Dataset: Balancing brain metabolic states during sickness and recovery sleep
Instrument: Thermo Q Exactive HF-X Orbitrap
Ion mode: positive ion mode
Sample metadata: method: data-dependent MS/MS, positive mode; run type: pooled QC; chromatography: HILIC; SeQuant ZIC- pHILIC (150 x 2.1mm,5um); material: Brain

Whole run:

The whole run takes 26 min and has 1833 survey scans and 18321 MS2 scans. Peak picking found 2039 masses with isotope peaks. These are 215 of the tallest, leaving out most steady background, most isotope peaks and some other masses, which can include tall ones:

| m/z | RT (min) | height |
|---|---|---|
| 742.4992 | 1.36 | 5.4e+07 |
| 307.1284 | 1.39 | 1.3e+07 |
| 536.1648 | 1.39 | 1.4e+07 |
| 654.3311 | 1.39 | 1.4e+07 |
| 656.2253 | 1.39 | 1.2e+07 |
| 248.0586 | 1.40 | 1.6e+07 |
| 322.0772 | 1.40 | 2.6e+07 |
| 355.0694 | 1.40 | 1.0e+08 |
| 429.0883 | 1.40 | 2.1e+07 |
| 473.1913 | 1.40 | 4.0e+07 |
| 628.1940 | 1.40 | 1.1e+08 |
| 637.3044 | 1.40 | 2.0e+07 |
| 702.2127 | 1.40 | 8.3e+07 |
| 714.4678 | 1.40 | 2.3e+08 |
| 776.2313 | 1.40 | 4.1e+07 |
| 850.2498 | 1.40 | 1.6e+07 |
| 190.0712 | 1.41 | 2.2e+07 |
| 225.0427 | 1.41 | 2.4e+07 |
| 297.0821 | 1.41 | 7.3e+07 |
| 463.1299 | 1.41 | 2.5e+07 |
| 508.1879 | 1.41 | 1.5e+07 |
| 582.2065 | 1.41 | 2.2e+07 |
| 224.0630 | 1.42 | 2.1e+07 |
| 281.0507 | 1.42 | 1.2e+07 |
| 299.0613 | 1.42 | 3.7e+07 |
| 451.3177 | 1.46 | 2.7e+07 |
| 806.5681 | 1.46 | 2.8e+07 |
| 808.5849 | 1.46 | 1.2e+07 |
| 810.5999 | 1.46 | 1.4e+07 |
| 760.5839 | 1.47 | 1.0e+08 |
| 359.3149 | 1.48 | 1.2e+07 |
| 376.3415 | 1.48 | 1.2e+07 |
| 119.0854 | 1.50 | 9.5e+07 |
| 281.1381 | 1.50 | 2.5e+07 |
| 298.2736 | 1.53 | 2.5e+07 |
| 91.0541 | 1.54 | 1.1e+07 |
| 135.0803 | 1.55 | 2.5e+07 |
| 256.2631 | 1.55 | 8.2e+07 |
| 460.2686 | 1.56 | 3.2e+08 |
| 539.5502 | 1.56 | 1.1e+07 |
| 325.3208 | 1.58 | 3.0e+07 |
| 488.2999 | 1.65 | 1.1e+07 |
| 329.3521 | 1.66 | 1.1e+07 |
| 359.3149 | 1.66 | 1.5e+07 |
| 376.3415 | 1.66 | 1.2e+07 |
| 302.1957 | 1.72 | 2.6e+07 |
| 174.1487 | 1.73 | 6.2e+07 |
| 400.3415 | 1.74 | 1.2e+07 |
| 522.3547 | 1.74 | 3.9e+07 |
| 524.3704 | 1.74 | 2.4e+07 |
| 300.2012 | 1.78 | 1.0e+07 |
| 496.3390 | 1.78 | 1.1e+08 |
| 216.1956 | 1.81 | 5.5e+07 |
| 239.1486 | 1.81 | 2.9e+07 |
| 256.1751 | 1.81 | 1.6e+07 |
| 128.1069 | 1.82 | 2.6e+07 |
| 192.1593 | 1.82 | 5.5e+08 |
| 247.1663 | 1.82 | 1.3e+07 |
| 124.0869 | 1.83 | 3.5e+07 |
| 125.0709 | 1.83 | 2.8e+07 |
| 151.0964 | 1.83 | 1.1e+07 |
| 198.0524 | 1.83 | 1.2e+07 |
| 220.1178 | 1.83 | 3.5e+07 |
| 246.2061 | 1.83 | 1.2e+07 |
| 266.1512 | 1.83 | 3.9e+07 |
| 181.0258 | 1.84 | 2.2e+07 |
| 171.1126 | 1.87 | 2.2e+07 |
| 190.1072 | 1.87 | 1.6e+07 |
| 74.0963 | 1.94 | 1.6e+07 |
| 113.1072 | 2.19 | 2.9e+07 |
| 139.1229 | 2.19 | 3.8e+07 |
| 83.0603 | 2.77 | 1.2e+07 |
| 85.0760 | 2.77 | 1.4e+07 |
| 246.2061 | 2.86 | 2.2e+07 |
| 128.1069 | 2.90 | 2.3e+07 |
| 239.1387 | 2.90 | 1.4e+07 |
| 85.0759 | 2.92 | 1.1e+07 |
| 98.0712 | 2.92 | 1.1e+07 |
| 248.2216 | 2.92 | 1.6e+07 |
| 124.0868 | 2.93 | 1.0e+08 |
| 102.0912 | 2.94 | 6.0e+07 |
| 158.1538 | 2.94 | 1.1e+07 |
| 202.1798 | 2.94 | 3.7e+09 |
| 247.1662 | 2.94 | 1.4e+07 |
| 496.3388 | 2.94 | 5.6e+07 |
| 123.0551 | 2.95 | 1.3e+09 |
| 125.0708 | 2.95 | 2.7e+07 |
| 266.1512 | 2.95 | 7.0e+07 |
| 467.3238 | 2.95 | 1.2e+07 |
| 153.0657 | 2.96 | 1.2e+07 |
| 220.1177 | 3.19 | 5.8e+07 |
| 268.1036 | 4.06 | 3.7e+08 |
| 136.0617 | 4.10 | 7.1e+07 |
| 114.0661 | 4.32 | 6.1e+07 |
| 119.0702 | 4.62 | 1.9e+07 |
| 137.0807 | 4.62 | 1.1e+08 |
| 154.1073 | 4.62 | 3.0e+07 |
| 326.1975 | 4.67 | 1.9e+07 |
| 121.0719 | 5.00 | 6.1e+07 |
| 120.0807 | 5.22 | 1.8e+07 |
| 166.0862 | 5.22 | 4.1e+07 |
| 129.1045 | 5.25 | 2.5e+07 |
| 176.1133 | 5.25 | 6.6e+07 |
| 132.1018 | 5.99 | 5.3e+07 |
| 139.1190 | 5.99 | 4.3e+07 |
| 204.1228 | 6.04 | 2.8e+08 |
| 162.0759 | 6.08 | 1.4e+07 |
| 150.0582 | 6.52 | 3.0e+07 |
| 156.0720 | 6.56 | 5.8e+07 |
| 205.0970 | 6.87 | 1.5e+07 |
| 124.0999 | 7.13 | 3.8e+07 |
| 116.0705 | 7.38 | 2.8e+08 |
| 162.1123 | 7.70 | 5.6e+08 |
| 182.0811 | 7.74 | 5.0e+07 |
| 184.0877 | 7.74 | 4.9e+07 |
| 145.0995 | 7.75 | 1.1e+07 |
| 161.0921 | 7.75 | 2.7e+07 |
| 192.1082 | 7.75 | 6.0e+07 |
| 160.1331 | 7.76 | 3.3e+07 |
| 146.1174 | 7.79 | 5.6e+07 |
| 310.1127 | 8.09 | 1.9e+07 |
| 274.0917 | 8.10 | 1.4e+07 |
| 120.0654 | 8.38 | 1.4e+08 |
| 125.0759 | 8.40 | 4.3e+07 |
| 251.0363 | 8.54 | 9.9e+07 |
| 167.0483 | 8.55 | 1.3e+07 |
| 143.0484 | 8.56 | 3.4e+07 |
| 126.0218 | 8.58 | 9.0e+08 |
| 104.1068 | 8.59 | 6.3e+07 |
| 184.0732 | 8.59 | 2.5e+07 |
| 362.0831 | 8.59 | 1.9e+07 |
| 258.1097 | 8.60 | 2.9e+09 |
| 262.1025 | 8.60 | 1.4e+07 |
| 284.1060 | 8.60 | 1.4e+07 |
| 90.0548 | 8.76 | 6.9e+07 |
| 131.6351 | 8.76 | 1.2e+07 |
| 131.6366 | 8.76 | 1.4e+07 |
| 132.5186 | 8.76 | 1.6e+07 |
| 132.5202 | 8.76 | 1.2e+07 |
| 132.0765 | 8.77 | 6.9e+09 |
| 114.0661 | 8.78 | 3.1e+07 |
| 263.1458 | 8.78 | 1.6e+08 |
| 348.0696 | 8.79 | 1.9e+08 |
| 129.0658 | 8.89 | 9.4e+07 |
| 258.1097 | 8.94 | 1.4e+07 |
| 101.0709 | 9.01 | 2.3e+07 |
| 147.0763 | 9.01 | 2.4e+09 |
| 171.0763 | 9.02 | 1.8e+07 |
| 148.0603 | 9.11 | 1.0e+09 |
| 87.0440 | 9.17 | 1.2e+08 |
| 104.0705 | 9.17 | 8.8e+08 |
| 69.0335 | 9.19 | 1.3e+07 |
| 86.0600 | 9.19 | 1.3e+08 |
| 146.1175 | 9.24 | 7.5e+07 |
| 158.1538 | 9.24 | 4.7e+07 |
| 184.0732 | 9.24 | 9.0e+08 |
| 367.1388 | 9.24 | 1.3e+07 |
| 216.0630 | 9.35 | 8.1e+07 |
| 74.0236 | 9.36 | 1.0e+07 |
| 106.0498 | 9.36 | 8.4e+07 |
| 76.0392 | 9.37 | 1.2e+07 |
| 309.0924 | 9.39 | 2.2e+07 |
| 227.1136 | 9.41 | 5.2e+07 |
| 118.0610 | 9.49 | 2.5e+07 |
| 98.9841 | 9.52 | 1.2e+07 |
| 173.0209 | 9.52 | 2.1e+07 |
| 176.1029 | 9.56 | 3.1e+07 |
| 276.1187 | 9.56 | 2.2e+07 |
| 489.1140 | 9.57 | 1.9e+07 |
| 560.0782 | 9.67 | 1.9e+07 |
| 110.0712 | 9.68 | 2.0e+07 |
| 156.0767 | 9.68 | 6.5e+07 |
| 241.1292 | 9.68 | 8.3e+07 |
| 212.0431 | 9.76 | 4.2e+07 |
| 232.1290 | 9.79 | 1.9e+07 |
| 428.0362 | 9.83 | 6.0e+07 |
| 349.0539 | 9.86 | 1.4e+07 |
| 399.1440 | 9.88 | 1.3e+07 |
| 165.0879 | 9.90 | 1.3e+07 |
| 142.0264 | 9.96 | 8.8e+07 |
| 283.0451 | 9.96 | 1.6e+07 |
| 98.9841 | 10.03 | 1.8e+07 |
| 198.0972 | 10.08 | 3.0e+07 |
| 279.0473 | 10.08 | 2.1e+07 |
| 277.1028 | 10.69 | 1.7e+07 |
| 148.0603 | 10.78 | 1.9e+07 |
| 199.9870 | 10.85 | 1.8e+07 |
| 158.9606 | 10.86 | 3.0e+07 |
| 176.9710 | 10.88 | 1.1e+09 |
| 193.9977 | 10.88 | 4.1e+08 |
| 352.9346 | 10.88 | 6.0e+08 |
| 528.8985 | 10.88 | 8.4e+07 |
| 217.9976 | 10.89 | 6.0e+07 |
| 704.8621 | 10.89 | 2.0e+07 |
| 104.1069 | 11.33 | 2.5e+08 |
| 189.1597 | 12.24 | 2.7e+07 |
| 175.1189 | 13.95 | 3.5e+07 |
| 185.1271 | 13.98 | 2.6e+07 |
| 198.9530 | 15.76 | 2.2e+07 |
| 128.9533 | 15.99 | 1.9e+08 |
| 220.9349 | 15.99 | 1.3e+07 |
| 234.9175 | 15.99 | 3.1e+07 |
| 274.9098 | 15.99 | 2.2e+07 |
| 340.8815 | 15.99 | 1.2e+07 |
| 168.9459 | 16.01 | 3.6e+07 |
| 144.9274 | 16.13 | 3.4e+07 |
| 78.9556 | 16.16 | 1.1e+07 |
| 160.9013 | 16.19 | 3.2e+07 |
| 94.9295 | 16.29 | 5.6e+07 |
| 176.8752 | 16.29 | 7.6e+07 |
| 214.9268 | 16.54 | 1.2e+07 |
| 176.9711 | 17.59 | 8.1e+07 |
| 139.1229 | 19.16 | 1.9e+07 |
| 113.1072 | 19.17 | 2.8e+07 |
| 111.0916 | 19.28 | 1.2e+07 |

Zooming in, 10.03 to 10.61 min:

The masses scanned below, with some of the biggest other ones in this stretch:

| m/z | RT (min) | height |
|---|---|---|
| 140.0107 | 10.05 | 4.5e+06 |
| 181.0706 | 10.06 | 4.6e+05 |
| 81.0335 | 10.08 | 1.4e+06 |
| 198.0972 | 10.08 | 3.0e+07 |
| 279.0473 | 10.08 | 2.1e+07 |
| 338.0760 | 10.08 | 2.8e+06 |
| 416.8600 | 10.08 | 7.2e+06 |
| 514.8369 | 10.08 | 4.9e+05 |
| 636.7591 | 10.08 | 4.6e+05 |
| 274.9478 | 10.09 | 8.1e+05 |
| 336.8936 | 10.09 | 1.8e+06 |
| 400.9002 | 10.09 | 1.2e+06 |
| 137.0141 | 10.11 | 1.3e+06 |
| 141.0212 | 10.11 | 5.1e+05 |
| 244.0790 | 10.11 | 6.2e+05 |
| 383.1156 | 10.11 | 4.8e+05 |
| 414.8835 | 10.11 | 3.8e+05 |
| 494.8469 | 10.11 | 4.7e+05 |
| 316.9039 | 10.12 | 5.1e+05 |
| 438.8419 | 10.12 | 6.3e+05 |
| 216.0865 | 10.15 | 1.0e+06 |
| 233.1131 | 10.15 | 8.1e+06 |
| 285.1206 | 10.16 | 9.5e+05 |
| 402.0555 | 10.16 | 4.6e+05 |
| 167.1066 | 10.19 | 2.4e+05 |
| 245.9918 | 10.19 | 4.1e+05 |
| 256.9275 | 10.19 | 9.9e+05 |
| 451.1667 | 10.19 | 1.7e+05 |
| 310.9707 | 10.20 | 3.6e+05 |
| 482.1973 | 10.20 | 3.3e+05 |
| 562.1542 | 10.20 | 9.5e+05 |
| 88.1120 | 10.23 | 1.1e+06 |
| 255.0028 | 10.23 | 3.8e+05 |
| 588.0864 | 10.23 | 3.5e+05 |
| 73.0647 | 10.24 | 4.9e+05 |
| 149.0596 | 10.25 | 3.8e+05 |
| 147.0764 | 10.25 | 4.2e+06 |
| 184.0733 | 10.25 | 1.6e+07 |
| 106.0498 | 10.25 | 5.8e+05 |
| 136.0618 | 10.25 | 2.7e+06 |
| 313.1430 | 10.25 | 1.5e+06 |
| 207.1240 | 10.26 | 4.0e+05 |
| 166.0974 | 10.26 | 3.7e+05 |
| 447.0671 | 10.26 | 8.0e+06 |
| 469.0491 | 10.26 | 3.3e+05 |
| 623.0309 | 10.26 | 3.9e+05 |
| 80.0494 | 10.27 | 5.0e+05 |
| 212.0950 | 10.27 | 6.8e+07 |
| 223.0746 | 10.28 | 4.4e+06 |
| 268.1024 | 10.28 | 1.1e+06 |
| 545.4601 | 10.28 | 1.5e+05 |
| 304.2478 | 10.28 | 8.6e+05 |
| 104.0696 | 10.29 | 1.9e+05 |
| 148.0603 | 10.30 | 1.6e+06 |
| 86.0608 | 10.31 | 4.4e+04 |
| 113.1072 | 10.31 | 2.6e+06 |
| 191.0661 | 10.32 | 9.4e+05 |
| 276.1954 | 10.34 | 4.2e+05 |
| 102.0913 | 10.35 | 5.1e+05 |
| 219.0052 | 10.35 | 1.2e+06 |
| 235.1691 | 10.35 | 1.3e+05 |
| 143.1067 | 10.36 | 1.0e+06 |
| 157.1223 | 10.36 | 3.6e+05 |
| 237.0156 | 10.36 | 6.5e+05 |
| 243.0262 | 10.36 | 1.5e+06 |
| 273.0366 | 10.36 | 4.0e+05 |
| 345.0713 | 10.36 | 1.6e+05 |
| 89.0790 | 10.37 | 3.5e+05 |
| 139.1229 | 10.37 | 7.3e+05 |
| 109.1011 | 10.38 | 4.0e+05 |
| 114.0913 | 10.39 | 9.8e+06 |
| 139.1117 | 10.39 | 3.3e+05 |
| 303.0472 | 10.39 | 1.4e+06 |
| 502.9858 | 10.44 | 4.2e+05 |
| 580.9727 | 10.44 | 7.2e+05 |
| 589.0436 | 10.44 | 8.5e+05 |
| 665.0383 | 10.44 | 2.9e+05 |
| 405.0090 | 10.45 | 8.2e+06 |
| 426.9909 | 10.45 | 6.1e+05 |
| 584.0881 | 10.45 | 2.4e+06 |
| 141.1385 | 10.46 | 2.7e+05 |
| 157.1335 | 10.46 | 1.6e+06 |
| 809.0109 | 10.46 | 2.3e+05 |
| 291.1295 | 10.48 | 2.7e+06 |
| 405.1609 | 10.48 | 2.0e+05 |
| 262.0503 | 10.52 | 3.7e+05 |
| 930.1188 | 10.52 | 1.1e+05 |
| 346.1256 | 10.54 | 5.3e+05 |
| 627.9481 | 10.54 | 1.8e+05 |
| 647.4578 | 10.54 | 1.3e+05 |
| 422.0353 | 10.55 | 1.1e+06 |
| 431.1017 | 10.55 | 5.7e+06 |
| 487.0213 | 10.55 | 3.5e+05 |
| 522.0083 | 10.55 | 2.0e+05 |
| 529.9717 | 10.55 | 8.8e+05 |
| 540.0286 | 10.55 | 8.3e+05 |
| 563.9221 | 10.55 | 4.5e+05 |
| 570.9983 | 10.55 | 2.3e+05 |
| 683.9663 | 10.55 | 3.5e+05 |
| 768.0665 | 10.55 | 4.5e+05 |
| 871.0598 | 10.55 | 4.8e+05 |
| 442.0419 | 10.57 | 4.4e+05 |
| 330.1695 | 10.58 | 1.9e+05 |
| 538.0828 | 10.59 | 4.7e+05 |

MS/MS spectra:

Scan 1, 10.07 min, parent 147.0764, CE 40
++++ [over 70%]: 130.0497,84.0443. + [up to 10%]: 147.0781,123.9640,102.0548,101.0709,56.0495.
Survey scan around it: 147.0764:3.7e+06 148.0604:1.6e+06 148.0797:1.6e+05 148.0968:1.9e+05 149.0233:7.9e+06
[M+H]+ of Glutamine (C5H10N2O3); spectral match. N=C(O)CCC(N)C(=O)O.
Annotated peaks: 130.0497 C5H8NO3+ (loss of NH3); 102.0548 C4H8NO2+ (loss of CH3NO); 101.0709 C4H9N2O+ (loss of CH2O2); 84.0443 C4H6NO+ (loss of CH5NO2); 56.0495 C3H6N+ (loss of C2H5NO3)

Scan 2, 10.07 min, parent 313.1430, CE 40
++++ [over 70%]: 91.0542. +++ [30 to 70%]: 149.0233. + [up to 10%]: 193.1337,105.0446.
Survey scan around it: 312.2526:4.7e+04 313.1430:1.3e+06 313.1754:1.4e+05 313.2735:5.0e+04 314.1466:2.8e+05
Likely Benzyl butyl phthalate, CCCCOC(=O)c1ccccc1C(=O)OCc1ccccc1 or a close isomer (C19H20O4, [M+H]+). Likely class: Benzene and substituted derivatives.
Annotated peaks: 149.0233 C8H5O3+; 91.0542 C7H7+

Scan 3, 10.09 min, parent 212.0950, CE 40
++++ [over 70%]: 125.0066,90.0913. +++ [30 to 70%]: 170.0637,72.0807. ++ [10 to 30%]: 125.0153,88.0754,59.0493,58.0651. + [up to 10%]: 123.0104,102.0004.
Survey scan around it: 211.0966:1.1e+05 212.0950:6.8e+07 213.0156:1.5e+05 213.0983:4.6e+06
Ion C7H18NO4S+, likely [M+H]+ of C7H17NO4S; structure open. Likely class: Organic sulfonic acids and derivatives.
Annotated peaks: 123.0104 C3H7O3S+ (loss of C4H11NO); 102.0004 C3H4NOS+; 90.0913 C4H12NO+; 88.0754 C4H10NO+; 72.0807 C4H10N+; 59.0493 C3H7O+; 58.0651 C3H8N+
Structure candidates for C7H17NO4S [M+H]+, most likely first: C[N+](C)(CCO)CCCS(=O)(=O)[O-] (0.34); CCN(CCO)CCCS(=O)(=O)O (in silico) (0.04); none of these (0.62)

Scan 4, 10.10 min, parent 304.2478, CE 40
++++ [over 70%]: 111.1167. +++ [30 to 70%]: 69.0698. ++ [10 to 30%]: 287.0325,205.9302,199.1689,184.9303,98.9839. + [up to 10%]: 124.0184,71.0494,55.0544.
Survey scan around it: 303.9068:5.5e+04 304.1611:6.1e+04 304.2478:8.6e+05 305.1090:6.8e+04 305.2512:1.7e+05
Likely 2,2,4-Trimethyl-1,3-pentadienol diisobutyrate, CC(C)C(=O)OCC(C)(C)C(OC(=O)C(C)C)C(C)C or a close isomer (C16H30O4, [M+NH4]+).
Annotated peaks: 199.1689 C12H23O2+; 111.1167 C8H15+; 71.0494 C4H7O+; 69.0698 C5H9+; 55.0544 C4H7+
Structure candidates for C16H30O4 [M+NH4]+, most likely first: 2,2,4-Trimethyl-1,3-pentadienol diisobutyrate, CC(C)C(=O)OCC(C)(C)C(OC(=O)C(C)C)C(C)C (0.44); none of these (0.56)

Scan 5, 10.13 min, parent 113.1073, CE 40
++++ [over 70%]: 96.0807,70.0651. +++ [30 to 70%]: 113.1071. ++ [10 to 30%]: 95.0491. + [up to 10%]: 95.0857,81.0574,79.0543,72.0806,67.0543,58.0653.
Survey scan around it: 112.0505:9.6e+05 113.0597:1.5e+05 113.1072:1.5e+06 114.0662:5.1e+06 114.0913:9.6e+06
Ion formula C6H13N2+; adduct and structure open.
Annotated peaks: 113.1071 C6H13N2+ (precursor); 96.0807 C6H10N+ (loss of NH3); 70.0651 C4H8N+ (loss of C2H5N); 67.0543 C5H7+ (loss of CH6N2); 58.0653 C3H8N+ (loss of C3H5N)

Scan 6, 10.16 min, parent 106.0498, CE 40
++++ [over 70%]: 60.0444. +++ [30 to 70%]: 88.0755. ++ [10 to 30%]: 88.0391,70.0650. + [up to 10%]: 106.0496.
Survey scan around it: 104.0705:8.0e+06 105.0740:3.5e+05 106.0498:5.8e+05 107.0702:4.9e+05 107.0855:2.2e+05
[M+H]+ of C3H7NO3, probably SERINE, NC(CO)C(=O)O. Likely class: Carboxylic acids and derivatives.
Annotated peaks: 106.0496 C3H8NO3+ (precursor); 88.0391 C3H6NO2+ (loss of H2O); 60.0444 C2H6NO+ (loss of CH2O2)
Structure candidates for C3H7NO3 [M+H]+, most likely first: SERINE, NC(CO)C(=O)O (0.85); none of these (0.15)

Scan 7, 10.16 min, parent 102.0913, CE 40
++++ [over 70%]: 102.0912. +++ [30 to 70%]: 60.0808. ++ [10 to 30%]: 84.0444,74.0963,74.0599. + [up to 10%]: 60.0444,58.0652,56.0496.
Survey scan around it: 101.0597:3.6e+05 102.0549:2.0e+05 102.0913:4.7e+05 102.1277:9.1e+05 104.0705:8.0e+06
Ion formula C5H12NO+; adduct and structure open. Likely class: Carboxylic acids and derivatives.
Annotated peaks: 102.0912 C5H12NO+ (precursor); 74.0963 C4H12N+ (loss of CO); 74.0599 C3H8NO+ (loss of C2H4); 60.0808 C3H10N+ (loss of C2H2O); 60.0444 C2H6NO+ (loss of C3H6); 58.0652 C3H8N+ (loss of C2H4O); 56.0496 C3H6N+ (loss of C2H6O)

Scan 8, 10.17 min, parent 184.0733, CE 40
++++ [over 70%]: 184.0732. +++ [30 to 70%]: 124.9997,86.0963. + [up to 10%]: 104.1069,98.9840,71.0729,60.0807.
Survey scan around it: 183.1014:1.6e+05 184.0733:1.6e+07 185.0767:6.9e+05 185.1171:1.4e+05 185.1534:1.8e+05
Ion formula C5H15NO4P+; adduct and structure open.
Annotated peaks: 184.0732 C5H15NO4P+ (precursor); 124.9997 C2H6O4P+ (loss of C3H9N); 104.1069 C5H14NO+ (loss of HPO3); 98.9840 H4O4P+ (loss of C5H11N); 86.0963 C5H12N+ (loss of H3PO4); 60.0807 C3H10N+

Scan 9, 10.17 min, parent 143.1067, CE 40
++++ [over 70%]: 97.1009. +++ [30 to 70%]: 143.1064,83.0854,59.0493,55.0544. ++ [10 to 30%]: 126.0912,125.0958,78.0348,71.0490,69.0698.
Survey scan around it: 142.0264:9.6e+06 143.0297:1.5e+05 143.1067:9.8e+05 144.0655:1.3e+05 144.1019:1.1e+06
Ion C8H15O2+, likely [M+H]+ of C8H14O2; structure open.
Annotated peaks: 143.1064 C8H15O2+ (precursor); 125.0958 C8H13O+ (loss of H2O); 97.1009 C7H13+ (loss of CH2O2); 83.0854 C6H11+ (loss of C2H4O2); 71.0490 C4H7O+ (loss of C4H8O); 69.0698 C5H9+ (loss of C3H6O2); 59.0493 C3H7O+ (loss of C5H8O); 55.0544 C4H7+ (loss of C4H8O2)

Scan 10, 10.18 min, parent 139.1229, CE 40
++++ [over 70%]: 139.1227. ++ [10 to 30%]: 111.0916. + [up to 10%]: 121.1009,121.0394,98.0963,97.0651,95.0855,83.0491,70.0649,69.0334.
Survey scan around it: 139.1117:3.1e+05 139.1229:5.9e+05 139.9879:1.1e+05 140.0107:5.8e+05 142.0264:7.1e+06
Ion formula C8H15N2+; adduct and structure open.
Annotated peaks: 139.1227 C8H15N2+ (precursor); 111.0916 C6H11N2+ (loss of C2H4); 98.0963 C6H12N+ (loss of C2H3N); 95.0855 C7H11+ (loss of CH4N2); 70.0649 C4H8N+ (loss of C4H7N)

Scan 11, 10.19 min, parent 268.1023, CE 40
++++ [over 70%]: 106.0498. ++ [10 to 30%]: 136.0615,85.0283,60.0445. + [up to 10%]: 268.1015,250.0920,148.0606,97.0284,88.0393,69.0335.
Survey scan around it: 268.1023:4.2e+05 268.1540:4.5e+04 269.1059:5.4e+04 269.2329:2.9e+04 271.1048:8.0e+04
Ion formula C9H18NO8+; adduct and structure open.
Annotated peaks: 268.1015 C9H18NO8+ (precursor); 250.0920 C9H16NO7+ (loss of H2O); 148.0606 C5H10NO4+; 106.0498 C3H8NO3+; 97.0284 C5H5O2+; 88.0393 C3H6NO2+; 85.0283 C4H5O2+; 69.0335 C4H5O+; 60.0445 C2H6NO+

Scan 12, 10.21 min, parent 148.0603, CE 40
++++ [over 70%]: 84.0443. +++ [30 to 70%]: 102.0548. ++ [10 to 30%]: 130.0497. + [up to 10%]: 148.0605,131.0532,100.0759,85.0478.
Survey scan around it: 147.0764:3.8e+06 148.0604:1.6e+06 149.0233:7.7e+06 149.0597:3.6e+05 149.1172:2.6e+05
[M+H]+ of glutamic acid (C5H9NO4); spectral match. NC(CCC(=O)O)C(=O)O.
Annotated peaks: 148.0605 C5H10NO4+ (precursor); 130.0497 C5H8NO3+ (loss of H2O); 102.0548 C4H8NO2+ (loss of CH2O2); 84.0443 C4H6NO+ (loss of CH2O2 + H2O)

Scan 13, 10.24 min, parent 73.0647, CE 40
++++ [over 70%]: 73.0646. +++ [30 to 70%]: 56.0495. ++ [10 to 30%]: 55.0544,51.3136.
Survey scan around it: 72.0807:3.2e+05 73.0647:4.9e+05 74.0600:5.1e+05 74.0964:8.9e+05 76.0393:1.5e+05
Ion C4H9O+, likely [M+H]+ of C4H8O; structure open.

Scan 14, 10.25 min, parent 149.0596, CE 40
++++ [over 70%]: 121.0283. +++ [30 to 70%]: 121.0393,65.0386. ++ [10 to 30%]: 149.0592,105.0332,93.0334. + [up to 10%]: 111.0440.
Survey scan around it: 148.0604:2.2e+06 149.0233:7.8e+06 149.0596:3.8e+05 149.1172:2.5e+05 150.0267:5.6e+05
Ion formula C9H9O2+; adduct and structure open.
Annotated peaks: 149.0592 C9H9O2+ (precursor); 121.0283 C7H5O2+ (loss of C2H4); 111.0440 C6H7O2+ (loss of C3H2); 105.0332 C7H5O+ (loss of C2H4O); 93.0334 C6H5O+ (loss of C3H4O); 65.0386 C5H5+ (loss of C4H4O2)
Structure candidates for C9H10O3 [M+H-H2O]+, most likely first: Ethyl salicylate, CCOC(=O)c1ccccc1O (0.20); 2-Ethoxybenzoic acid, CCOc1ccccc1C(=O)O (0.03); none of these (0.77)

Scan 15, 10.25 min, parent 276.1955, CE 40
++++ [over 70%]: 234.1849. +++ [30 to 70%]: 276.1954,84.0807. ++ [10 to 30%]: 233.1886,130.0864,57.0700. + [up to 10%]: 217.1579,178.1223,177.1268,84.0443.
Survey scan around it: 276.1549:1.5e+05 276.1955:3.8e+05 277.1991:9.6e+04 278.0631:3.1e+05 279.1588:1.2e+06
Ion formula C17H26NO2+; adduct and structure open.
Annotated peaks: 276.1954 C17H26NO2+ (precursor); 234.1849 C15H24NO+ (loss of C2H2O); 217.1579 C15H21O+ (loss of C2H5NO); 178.1223 C11H16NO+ (loss of C6H10O); 177.1268 C12H17O+ (loss of C5H9NO); 130.0864 C6H12NO2+; 84.0807 C5H10N+; 84.0443 C4H6NO+; 57.0700 C4H9+
Structure candidates for C17H25NO2 [M+H]+, most likely first: CC(C)(C)c1cc(C2CC(=O)N2)cc(C(C)(C)C)c1O (in silico) (0.10); 3-(3,5-ditert-butyl-2-hydroxyphenyl)prop-2-enamide, CC(C)(C)c1cc(C=CC(N)=O)c(O)c(C(C)(C)C)c1 (0.03); none of these (0.87)

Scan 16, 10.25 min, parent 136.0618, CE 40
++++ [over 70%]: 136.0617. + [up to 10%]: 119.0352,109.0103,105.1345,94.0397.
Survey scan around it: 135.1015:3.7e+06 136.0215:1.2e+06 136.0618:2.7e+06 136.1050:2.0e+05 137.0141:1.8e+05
Ion formula C5H6N5+; adduct and structure open.
Annotated peaks: 136.0617 C5H6N5+ (precursor); 119.0352 C5H3N4+ (loss of NH3); 94.0397 C4H4N3+ (loss of CH2N2)

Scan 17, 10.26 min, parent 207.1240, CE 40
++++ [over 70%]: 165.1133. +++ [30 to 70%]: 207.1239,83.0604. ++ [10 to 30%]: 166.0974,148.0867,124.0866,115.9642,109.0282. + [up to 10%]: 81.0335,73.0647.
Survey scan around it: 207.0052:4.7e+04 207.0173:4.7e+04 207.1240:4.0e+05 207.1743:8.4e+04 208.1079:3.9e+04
Ion formula C10H15N4O+; adduct and structure open.
Annotated peaks: 207.1239 C10H15N4O+ (precursor); 166.0974 C8H12N3O+ (loss of C2H3N); 165.1133 C8H13N4+ (loss of C2H2O); 148.0867 C8H10N3+ (loss of C2H5NO); 124.0866 C6H10N3+ (loss of C4H5NO); 83.0604 C4H7N2+; 81.0335 C5H5O+; 73.0647 C4H9O+

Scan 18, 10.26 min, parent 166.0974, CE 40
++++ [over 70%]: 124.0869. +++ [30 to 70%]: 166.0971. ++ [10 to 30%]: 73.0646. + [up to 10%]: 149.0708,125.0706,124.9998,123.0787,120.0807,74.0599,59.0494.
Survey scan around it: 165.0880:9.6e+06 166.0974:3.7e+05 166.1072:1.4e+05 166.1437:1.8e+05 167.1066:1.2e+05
Ion C8H12N3O+, likely [M+H]+ of C8H11N3O; structure open. The spectrum may be mixed.
Annotated peaks: 166.0971 C8H12N3O+ (precursor); 149.0708 C8H9N2O+ (loss of NH3); 125.0706 C6H9N2O+ (loss of C2H3N); 124.0869 C6H10N3+ (loss of C2H2O); 74.0599 C3H8NO+ (loss of C5H4N2); 73.0646 C4H9O+ (loss of C4H3N3); 59.0494 C3H7O+

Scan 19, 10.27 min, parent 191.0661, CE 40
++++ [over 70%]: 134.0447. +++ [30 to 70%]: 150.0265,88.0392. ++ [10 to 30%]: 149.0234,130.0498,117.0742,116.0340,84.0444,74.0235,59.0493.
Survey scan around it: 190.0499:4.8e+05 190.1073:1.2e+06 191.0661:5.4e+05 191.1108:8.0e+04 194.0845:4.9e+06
Tentatively Glycyl-dl-aspartic acid, NCC(=O)NC(CC(=O)O)C(=O)O or a related isomer (C6H10N2O5, [M+H]+). Likely class: Carboxylic acids and derivatives.
Annotated peaks: 134.0447 C4H8NO4+ (loss of C2H3NO); 130.0498 C5H8NO3+ (loss of CH3NO2); 116.0340 C4H6NO3+ (loss of C2H5NO2); 88.0392 C3H6NO2+; 84.0444 C4H6NO+; 74.0235 C2H4NO2+; 59.0493 C3H7O+

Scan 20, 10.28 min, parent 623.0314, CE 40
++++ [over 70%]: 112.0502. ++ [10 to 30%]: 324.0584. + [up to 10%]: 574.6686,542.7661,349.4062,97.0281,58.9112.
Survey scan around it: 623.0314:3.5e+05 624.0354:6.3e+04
Small ions: 112.0502 C4H6N3O+, 97.0281 C5H5O2+.

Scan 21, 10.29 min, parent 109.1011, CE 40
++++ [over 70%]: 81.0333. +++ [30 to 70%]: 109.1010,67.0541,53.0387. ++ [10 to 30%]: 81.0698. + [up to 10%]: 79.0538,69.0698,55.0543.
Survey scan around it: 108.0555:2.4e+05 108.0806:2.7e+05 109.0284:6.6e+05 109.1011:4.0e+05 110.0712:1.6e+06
Ion formula C8H13+; adduct and structure open. The spectrum may be mixed.
Annotated peaks: 109.1010 C8H13+ (precursor); 81.0698 C6H9+ (loss of C2H4); 79.0538 C6H7+ (loss of C2H6); 67.0541 C5H7+ (loss of C3H6); 55.0543 C4H7+ (loss of C4H6); 53.0387 C4H5+ (loss of C4H8)

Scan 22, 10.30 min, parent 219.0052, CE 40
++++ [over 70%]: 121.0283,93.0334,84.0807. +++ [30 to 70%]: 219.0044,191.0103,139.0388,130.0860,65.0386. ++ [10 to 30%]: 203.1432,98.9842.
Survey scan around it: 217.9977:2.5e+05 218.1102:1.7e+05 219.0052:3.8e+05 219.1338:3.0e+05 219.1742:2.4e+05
Losses from the precursor: CO to 191.0103, HPO3 to 139.0388, H3PO4 to 121.0283. Small ions: 139.0388 C7H7O3+, 93.0334 C6H5O+, 65.0386 C5H5+. The spectrum may be mixed.

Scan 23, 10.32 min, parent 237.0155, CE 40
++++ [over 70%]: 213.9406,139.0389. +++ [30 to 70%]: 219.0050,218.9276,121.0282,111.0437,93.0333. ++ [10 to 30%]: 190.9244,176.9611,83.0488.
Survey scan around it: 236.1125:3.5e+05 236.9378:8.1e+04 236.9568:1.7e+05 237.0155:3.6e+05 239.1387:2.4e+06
Ion formula probably C7H10O7P+. This ion alone may not settle the call.
Annotated peaks: 219.0050 C7H8O6P+ (loss of H2O); 139.0389 C7H7O3+ (loss of H3PO4); 121.0282 C7H5O2+; 111.0437 C6H7O2+; 93.0333 C6H5O+; 83.0488 C5H7O+

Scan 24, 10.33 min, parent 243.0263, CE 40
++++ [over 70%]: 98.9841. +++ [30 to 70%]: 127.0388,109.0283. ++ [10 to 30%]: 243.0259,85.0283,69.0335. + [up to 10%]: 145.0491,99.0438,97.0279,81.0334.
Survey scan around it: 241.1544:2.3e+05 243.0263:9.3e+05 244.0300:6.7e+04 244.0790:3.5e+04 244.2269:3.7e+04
Ion formula C6H12O8P+; adduct and structure open. Likely class: Organooxygen compounds.
Annotated peaks: 243.0259 C6H12O8P+ (precursor); 145.0491 C6H9O4+ (loss of H3PO4); 127.0388 C6H7O3+; 109.0283 C6H5O2+; 99.0438 C5H7O2+; 98.9841 H4O4P+; 97.0279 C5H5O2+; 85.0283 C4H5O2+; 81.0334 C5H5O+; 69.0335 C4H5O+

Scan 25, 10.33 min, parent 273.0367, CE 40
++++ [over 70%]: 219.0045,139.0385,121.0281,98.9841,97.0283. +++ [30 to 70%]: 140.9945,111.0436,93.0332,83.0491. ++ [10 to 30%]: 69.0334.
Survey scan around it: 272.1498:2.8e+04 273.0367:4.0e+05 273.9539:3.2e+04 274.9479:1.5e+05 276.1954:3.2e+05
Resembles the [M+H]+ spectrum of Glucose 6-phosphate (O=C(C(O)CO)C(O)C(O)COP(=O)(O)O, m/z 261.0370); the precursor differs by +C. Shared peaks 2, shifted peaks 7. So [M+H]+ of C7H13O9P. Treat the relationship as a lead only.
Annotated peaks: 219.0045 C7H8O6P+ (loss of 3 H2O); 139.0385 C7H7O3+; 121.0281 C7H5O2+; 111.0436 C6H7O2+; 98.9841 H4O4P+; 97.0283 C5H5O2+; 93.0332 C6H5O+; 69.0334 C4H5O+

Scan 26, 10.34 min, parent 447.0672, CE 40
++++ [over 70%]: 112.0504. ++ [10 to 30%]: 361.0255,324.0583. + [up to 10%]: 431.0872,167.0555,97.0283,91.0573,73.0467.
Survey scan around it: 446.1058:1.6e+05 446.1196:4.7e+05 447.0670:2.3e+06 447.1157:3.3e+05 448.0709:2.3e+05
Likely Cdp-ethanolamine, NCCOP(=O)(O)OP(=O)(O)OCC1OC(n2ccc(N)nc2=O)C(O)C1O or a close isomer (C11H20N4O11P2, [M+H]+).
Annotated peaks: 324.0583 C9H15N3O8P+; 112.0504 C4H6N3O+; 97.0283 C5H5O2+
Structure candidates for C11H20N4O11P2 [M+H]+, most likely first: Cdp-ethanolamine, NCCOP(=O)(O)OP(=O)(O)OCC1OC(n2ccc(N)nc2=O)C(O)C1O (0.23); none of these (0.77)

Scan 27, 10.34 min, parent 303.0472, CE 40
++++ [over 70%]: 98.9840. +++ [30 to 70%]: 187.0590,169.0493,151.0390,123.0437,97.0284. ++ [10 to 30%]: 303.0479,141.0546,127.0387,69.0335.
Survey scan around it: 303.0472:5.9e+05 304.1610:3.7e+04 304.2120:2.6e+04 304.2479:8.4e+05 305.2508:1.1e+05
Ion C8H16O10P+, likely [M+H]+ of C8H15O10P; structure open. Likely class: Organooxygen compounds.
Annotated peaks: 303.0479 C8H16O10P+ (precursor); 151.0390 C8H7O3+; 141.0546 C7H9O3+; 127.0387 C6H7O3+; 123.0437 C7H7O2+; 98.9840 H4O4P+; 97.0284 C5H5O2+; 69.0335 C4H5O+
Structure candidates, most likely first: O=C(O)CC1OC(COP(=O)(O)O)C(O)C(O)C1O as [M+H]+ (0.10); octulose 8-phosphate, O=C(CO)C(O)C(O)C(O)C(O)C(O)COP(=O)(O)O as [M+H-H2O]+ (0.07); none of these (0.83)

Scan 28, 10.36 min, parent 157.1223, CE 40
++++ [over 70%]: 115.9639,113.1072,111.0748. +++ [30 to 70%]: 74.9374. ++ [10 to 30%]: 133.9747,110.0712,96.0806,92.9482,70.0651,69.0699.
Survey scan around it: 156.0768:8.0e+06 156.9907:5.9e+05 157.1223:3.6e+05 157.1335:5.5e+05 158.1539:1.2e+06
Small ions: 113.1072 C6H13N2+, 96.0806 C6H10N+, 69.0699 C5H9+. The spectrum may be mixed.

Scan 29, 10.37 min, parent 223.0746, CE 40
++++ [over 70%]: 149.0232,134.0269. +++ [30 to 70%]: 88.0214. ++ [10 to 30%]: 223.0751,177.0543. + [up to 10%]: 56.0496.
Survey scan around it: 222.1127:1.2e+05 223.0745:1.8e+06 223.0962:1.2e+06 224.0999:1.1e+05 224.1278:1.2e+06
[M+H]+ of C7H14N2O4S, probably Cystathionine, NC(CCSCC(N)C(=O)O)C(=O)O. Likely class: Carboxylic acids and derivatives.
Annotated peaks: 223.0751 C7H15N2O4S+ (precursor); 134.0269 C4H8NO2S+ (loss of C3H7NO2); 88.0214 C3H6NS+; 56.0496 C3H6N+
Structure candidates for C7H14N2O4S [M+H]+, most likely first: Cystathionine, NC(CCSCC(N)C(=O)O)C(=O)O (0.90); none of these (0.10)

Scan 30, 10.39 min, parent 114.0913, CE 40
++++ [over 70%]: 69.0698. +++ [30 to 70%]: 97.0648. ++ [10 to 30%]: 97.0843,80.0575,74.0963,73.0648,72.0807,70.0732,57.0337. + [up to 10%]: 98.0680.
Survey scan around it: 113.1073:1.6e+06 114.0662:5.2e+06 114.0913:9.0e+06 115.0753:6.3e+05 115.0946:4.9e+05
Ion C6H12NO+, likely [M+H]+ of C6H11NO; structure open.
Annotated peaks: 97.0648 C6H9O+ (loss of NH3); 73.0648 C4H9O+ (loss of C2H3N); 72.0807 C4H10N+ (loss of C2H2O); 69.0698 C5H9+ (loss of CH3NO); 57.0337 C3H5O+ (loss of C3H7N)

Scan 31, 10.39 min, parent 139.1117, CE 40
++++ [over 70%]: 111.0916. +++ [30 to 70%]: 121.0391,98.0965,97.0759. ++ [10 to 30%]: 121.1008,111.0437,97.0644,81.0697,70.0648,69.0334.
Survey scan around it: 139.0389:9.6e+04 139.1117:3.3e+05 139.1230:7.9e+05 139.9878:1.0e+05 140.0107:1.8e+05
Small ions: 121.1008 C9H13+, 111.0916 C6H11N2+, 98.0965 C6H12N+, 97.0759 C5H9N2+, 97.0644 C6H9O+, 81.0697 C6H9+, 70.0648 C4H8N+, 69.0334 C4H5O+. Possible markers: 70.0648 (proline immonium). The spectrum may be mixed.

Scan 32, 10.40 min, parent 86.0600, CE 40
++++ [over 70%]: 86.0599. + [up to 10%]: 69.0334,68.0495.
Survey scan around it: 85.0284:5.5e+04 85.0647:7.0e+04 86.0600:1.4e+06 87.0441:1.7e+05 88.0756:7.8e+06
Tentatively 2-Pyrrolidinone, OC1=NCCC1 or a related isomer (C4H7NO, [M+H]+).
Annotated peaks: 86.0599 C4H8NO+ (precursor); 69.0334 C4H5O+ (loss of NH3); 68.0495 C4H6N+ (loss of H2O)
Structure candidates, most likely first: 2-Pyrrolidinone, OC1=NCCC1 as [M+H]+ (0.33); gamma-Aminobutyric acid, NCCCC(=O)O as [M+H-H2O]+ (0.05); none of these (0.62)

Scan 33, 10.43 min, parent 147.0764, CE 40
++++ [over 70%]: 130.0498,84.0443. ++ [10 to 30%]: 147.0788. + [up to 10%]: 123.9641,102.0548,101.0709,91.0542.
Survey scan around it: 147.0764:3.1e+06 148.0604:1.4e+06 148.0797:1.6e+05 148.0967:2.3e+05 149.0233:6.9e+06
Level 2: Glutamine | C5H10N2O3 | [M+H]+ | N=C(O)CCC(N)C(=O)O. Belongs to Organic acids and derivatives > Carboxylic acids and derivatives.
Annotated peaks: 130.0498 C5H8NO3+ (loss of NH3); 102.0548 C4H8NO2+ (loss of CH3NO); 101.0709 C4H9N2O+ (loss of CH2O2); 84.0443 C4H6NO+ (loss of CH5NO2)

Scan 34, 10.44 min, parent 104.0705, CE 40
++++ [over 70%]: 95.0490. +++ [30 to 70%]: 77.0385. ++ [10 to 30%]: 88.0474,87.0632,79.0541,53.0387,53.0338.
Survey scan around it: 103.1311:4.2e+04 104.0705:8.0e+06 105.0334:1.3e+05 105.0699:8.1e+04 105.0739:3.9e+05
Ion formula probably C4H10NO2+. Much of the strong signal is not assigned to this ion.

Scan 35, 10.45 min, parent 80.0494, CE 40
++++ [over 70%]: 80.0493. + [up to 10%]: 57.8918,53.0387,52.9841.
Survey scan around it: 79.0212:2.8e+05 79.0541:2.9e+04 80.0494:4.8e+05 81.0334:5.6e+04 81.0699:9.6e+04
Ion formula C5H6N+; adduct and structure open.
Annotated peaks: 80.0493 C5H6N+ (precursor); 53.0387 C4H5+ (loss of HCN)

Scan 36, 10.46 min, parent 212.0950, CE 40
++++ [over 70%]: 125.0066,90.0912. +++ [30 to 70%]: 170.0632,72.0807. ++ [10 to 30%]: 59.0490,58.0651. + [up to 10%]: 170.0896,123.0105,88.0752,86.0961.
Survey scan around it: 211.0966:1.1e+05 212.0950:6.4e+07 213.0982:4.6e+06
Ion C7H18NO4S+, likely [M+H]+ of C7H17NO4S; structure open.
Annotated peaks: 123.0105 C3H7O3S+ (loss of C4H11NO); 90.0912 C4H12NO+; 88.0752 C4H10NO+; 86.0961 C5H12N+; 72.0807 C4H10N+; 59.0490 C3H7O+; 58.0651 C3H8N+
Structure candidates for C7H17NO4S [M+H]+, most likely first: C[N+](C)(CCO)CCCS(=O)(=O)[O-] (0.34); CCN(CCO)CCCS(=O)(=O)O (in silico) (0.04); none of these (0.62)

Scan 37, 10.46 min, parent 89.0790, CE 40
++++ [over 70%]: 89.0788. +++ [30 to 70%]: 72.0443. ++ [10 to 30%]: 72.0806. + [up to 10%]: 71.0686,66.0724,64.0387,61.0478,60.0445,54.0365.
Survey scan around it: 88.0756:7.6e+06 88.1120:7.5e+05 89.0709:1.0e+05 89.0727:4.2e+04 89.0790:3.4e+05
Unknown. The spectrum may be mixed.

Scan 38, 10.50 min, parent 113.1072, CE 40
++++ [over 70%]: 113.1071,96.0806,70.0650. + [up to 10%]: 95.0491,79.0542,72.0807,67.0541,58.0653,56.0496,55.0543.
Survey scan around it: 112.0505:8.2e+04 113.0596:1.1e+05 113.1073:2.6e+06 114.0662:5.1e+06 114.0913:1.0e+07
Ion formula C6H13N2+; adduct and structure open.
Annotated peaks: 113.1071 C6H13N2+ (precursor); 96.0806 C6H10N+ (loss of NH3); 72.0807 C4H10N+ (loss of C2H3N); 70.0650 C4H8N+ (loss of C2H5N); 67.0541 C5H7+ (loss of CH6N2); 58.0653 C3H8N+ (loss of C3H5N); 56.0496 C3H6N+ (loss of C3H7N); 55.0543 C4H7+ (loss of C2H6N2)

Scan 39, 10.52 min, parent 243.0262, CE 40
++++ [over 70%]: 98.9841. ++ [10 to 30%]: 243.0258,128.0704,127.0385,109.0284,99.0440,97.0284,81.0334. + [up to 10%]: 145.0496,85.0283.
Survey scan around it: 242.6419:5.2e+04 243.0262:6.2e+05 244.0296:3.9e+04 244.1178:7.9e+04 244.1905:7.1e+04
Ion formula C6H12O8P+; adduct and structure open.
Annotated peaks: 243.0258 C6H12O8P+ (precursor); 145.0496 C6H9O4+ (loss of H3PO4); 127.0385 C6H7O3+; 109.0284 C6H5O2+; 99.0440 C5H7O2+; 98.9841 H4O4P+; 97.0284 C5H5O2+; 85.0283 C4H5O2+; 81.0334 C5H5O+

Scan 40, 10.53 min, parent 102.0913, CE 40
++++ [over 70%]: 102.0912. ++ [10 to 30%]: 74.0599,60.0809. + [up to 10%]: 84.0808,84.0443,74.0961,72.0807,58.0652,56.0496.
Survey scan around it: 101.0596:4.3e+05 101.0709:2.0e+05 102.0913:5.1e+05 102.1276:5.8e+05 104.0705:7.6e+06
Ion formula C5H12NO+; adduct and structure open. Likely class: Carboxylic acids and derivatives.
Annotated peaks: 102.0912 C5H12NO+ (precursor); 84.0808 C5H10N+ (loss of H2O); 74.0961 C4H12N+ (loss of CO); 74.0599 C3H8NO+ (loss of C2H4); 72.0807 C4H10N+ (loss of CH2O); 60.0809 C3H10N+ (loss of C2H2O); 58.0652 C3H8N+ (loss of C2H4O); 56.0496 C3H6N+ (loss of C2H6O)

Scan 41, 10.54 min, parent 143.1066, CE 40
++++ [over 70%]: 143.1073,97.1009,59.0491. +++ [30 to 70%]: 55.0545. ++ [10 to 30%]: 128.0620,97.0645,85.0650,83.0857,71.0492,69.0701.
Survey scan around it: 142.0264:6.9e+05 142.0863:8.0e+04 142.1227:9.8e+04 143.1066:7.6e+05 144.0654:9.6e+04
Ion C8H15O2+, likely [M+H]+ of C8H14O2; structure open.
Annotated peaks: 143.1073 C8H15O2+ (precursor); 97.1009 C7H13+ (loss of CH2O2); 97.0645 C6H9O+ (loss of C2H6O); 85.0650 C5H9O+ (loss of C3H6O); 83.0857 C6H11+ (loss of C2H4O2); 71.0492 C4H7O+ (loss of C4H8O); 69.0701 C5H9+ (loss of C3H6O2); 59.0491 C3H7O+ (loss of C5H8O); 55.0545 C4H7+ (loss of C4H8O2)
Structure candidates for C8H14O2 [M+H]+, most likely first: Cyclohexylacetic acid, O=C(O)CC1CCCCC1 (0.06); Cycloheptanecarboxylic acid, O=C(O)C1CCCCCC1 (0.05); none of these (0.89)

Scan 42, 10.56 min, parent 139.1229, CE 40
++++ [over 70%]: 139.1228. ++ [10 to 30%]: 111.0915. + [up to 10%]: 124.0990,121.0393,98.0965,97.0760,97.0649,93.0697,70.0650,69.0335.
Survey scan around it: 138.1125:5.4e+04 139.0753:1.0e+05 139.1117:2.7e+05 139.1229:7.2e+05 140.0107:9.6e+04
Ion formula C8H15N2+; adduct and structure open.
Annotated peaks: 139.1228 C8H15N2+ (precursor); 111.0915 C6H11N2+ (loss of C2H4); 98.0965 C6H12N+ (loss of C2H3N); 97.0760 C5H9N2+ (loss of C3H6); 93.0697 C7H9+ (loss of CH6N2); 70.0650 C4H8N+ (loss of C4H7N)

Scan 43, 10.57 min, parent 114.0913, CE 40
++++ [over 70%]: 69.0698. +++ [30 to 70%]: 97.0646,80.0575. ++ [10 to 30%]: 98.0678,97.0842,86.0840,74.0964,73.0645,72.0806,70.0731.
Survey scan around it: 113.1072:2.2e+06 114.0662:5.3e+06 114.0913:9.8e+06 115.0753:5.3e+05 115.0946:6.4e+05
Ion C6H12NO+, likely [M+H]+ of C6H11NO; structure open.
Annotated peaks: 97.0646 C6H9O+ (loss of NH3); 73.0645 C4H9O+ (loss of C2H3N); 72.0806 C4H10N+ (loss of C2H2O); 69.0698 C5H9+ (loss of CH3NO)

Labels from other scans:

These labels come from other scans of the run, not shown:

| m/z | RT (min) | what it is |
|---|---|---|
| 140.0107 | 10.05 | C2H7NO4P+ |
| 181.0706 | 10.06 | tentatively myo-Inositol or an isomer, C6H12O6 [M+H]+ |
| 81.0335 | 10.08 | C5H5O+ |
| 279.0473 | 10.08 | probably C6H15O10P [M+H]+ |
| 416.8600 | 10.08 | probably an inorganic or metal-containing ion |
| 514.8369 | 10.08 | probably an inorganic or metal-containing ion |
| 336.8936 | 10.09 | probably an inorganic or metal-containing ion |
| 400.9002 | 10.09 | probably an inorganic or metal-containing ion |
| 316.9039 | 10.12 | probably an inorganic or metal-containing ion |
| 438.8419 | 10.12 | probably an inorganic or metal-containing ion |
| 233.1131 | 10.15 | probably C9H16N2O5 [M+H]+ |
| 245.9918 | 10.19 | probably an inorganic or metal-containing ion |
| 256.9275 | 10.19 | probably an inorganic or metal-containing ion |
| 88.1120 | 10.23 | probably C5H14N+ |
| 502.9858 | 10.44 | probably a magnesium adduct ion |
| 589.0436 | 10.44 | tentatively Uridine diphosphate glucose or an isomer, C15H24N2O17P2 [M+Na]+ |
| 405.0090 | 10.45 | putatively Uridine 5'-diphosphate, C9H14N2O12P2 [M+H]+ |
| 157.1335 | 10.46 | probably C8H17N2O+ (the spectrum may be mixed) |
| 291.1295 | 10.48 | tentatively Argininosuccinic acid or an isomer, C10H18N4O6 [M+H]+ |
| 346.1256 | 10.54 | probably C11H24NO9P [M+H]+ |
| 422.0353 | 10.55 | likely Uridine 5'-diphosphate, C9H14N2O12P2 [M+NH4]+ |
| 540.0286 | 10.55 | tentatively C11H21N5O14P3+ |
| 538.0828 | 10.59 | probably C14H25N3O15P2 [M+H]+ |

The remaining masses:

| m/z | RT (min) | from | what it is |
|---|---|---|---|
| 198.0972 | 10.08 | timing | probably [M+NH4]+ of the molecule that gives 181.0706 (tentatively myo-Inositol or an isomer) |
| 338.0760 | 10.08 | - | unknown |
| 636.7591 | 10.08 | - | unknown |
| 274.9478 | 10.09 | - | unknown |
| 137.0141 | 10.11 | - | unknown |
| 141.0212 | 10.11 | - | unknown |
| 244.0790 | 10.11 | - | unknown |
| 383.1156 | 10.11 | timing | probably [2M+Na]+ of the molecule that gives 181.0706 (tentatively myo-Inositol or an isomer) |
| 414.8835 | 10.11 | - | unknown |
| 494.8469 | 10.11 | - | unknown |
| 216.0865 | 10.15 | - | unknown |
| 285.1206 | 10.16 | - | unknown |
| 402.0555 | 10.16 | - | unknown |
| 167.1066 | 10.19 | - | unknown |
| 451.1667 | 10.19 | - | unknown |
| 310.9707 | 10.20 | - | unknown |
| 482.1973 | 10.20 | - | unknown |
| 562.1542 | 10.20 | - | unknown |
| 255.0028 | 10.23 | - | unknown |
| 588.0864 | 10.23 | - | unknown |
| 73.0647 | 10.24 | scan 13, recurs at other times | probably C4H8O [M+H]+ (perhaps background, or a peak's tail) |
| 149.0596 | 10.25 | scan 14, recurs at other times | C9H9O2+ (perhaps background, or a peak's tail) |
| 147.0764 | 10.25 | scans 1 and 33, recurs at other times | putatively Glutamine, C5H10N2O3 [M+H]+ (perhaps background, or a peak's tail) |
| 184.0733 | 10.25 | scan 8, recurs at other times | C5H15NO4P+ (perhaps background, or a peak's tail) |
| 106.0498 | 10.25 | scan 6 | likely SERINE, C3H7NO3 [M+H]+ |
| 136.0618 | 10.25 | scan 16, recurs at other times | C5H6N5+ (perhaps background, or a peak's tail) |
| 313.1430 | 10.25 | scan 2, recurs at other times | likely Benzyl butyl phthalate or an isomer, C19H20O4 [M+H]+, usually a lab contaminant (perhaps background, or a peak's tail) |
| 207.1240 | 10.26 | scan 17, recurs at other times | C10H15N4O+ (perhaps background, or a peak's tail) |
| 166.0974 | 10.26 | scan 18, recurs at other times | probably C8H11N3O [M+H]+ (the spectrum may be mixed) (perhaps background, or a peak's tail) |
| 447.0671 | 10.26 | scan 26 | likely Cdp-ethanolamine or an isomer, C11H20N4O11P2 [M+H]+ |
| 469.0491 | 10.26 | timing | probably [M+Na]+ of the molecule that gives 447.0671 (likely Cdp-ethanolamine or an isomer) |
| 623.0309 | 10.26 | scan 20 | unknown |
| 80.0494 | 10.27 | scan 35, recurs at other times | C5H6N+ (perhaps background, or a peak's tail) |
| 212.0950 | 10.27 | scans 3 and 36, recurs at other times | probably C7H17NO4S [M+H]+ (perhaps background, or a peak's tail) |
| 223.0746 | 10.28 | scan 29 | likely Cystathionine, C7H14N2O4S [M+H]+ |
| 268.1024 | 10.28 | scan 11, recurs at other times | C9H18NO8+ (perhaps background, or a peak's tail) |
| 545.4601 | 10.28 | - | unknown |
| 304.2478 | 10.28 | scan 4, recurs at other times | likely 2,2,4-Trimethyl-1,3-pentadienol diisobutyrate or an isomer, C16H30O4 [M+NH4]+, usually a lab contaminant (perhaps background, or a peak's tail) |
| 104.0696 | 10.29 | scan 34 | tentatively C4H10NO2+ (the spectrum may be mixed) |
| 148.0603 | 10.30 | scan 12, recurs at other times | putatively glutamic acid, C5H9NO4 [M+H]+ (perhaps background, or a peak's tail) |
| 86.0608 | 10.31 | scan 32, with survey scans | probably an isotope peak of 84.0637, and not the ion that its scan alone suggests |
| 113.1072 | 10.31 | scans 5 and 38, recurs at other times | C6H13N2+ (perhaps background, or a peak's tail) |
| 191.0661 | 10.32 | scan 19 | tentatively Glycyl-dl-aspartic acid or an isomer, C6H10N2O5 [M+H]+ |
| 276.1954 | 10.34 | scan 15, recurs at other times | C17H26NO2+ (perhaps background, or a peak's tail) |
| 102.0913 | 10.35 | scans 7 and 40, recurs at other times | C5H12NO+ (perhaps background, or a peak's tail) |
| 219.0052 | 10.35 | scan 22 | unknown |
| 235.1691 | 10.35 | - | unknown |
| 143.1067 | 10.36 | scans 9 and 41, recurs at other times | probably C8H14O2 [M+H]+ (perhaps background, or a peak's tail) |
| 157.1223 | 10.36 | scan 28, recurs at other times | unknown (perhaps background, or a peak's tail) |
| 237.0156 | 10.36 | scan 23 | tentatively C7H10O7P+ |
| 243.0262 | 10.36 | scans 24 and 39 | C6H12O8P+ |
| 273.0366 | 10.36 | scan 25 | probably C7H13O9P [M+H]+ |
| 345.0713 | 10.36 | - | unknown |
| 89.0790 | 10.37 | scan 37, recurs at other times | unknown (perhaps background, or a peak's tail) |
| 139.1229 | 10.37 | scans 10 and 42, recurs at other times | C8H15N2+ (perhaps background, or a peak's tail) |
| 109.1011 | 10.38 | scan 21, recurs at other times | C8H13+ (the spectrum may be mixed) (perhaps background, or a peak's tail) |
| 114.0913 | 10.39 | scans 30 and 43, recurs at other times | probably C6H11NO [M+H]+ (perhaps background, or a peak's tail) |
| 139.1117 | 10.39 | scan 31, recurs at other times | unknown (perhaps background, or a peak's tail) |
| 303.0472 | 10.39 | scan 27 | probably C8H15O10P [M+H]+ |
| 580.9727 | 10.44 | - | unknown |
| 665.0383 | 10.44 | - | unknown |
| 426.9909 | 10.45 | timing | probably [M+Na]+ of the molecule that gives 405.0090 (putatively Uridine 5'-diphosphate) |
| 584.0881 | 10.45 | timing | probably [M+NH4]+ of the molecule that gives 589.0436 (tentatively Uridine diphosphate glucose or an isomer) |
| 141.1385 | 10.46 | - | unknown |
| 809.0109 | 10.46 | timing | probably [2M+H]+ of the molecule that gives 405.0090 (putatively Uridine 5'-diphosphate) |
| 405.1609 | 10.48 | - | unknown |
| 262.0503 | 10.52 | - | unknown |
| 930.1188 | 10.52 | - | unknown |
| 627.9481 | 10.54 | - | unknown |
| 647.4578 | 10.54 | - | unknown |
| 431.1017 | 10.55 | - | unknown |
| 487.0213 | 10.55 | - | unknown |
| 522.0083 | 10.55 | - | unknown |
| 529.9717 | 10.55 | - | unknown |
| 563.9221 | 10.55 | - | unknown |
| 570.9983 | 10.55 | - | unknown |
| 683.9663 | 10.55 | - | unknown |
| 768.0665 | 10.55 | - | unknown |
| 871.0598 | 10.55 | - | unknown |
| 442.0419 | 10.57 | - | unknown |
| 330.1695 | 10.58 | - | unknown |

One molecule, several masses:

- At 10.06 min, 3 masses probably come from one molecule, tentatively myo-Inositol or an isomer (C6H12O6): 181.0706 [M+H]+, 198.0972 [M+NH4]+ and 383.1156 [2M+Na]+.
- At 10.26 min, 2 masses probably come from one molecule, likely Cdp-ethanolamine or an isomer (C11H20N4O11P2): 447.0671 [M+H]+ and 469.0491 [M+Na]+.
- At 10.44 min, 2 masses probably come from one molecule, tentatively Uridine diphosphate glucose or an isomer (C15H24N2O17P2): 589.0436 [M+Na]+ and 584.0881 [M+NH4]+.
- At 10.45 min, 3 masses probably come from one molecule, putatively Uridine 5'-diphosphate (C9H14N2O12P2): 405.0090 [M+H]+, 426.9909 [M+Na]+ and 809.0109 [2M+H]+.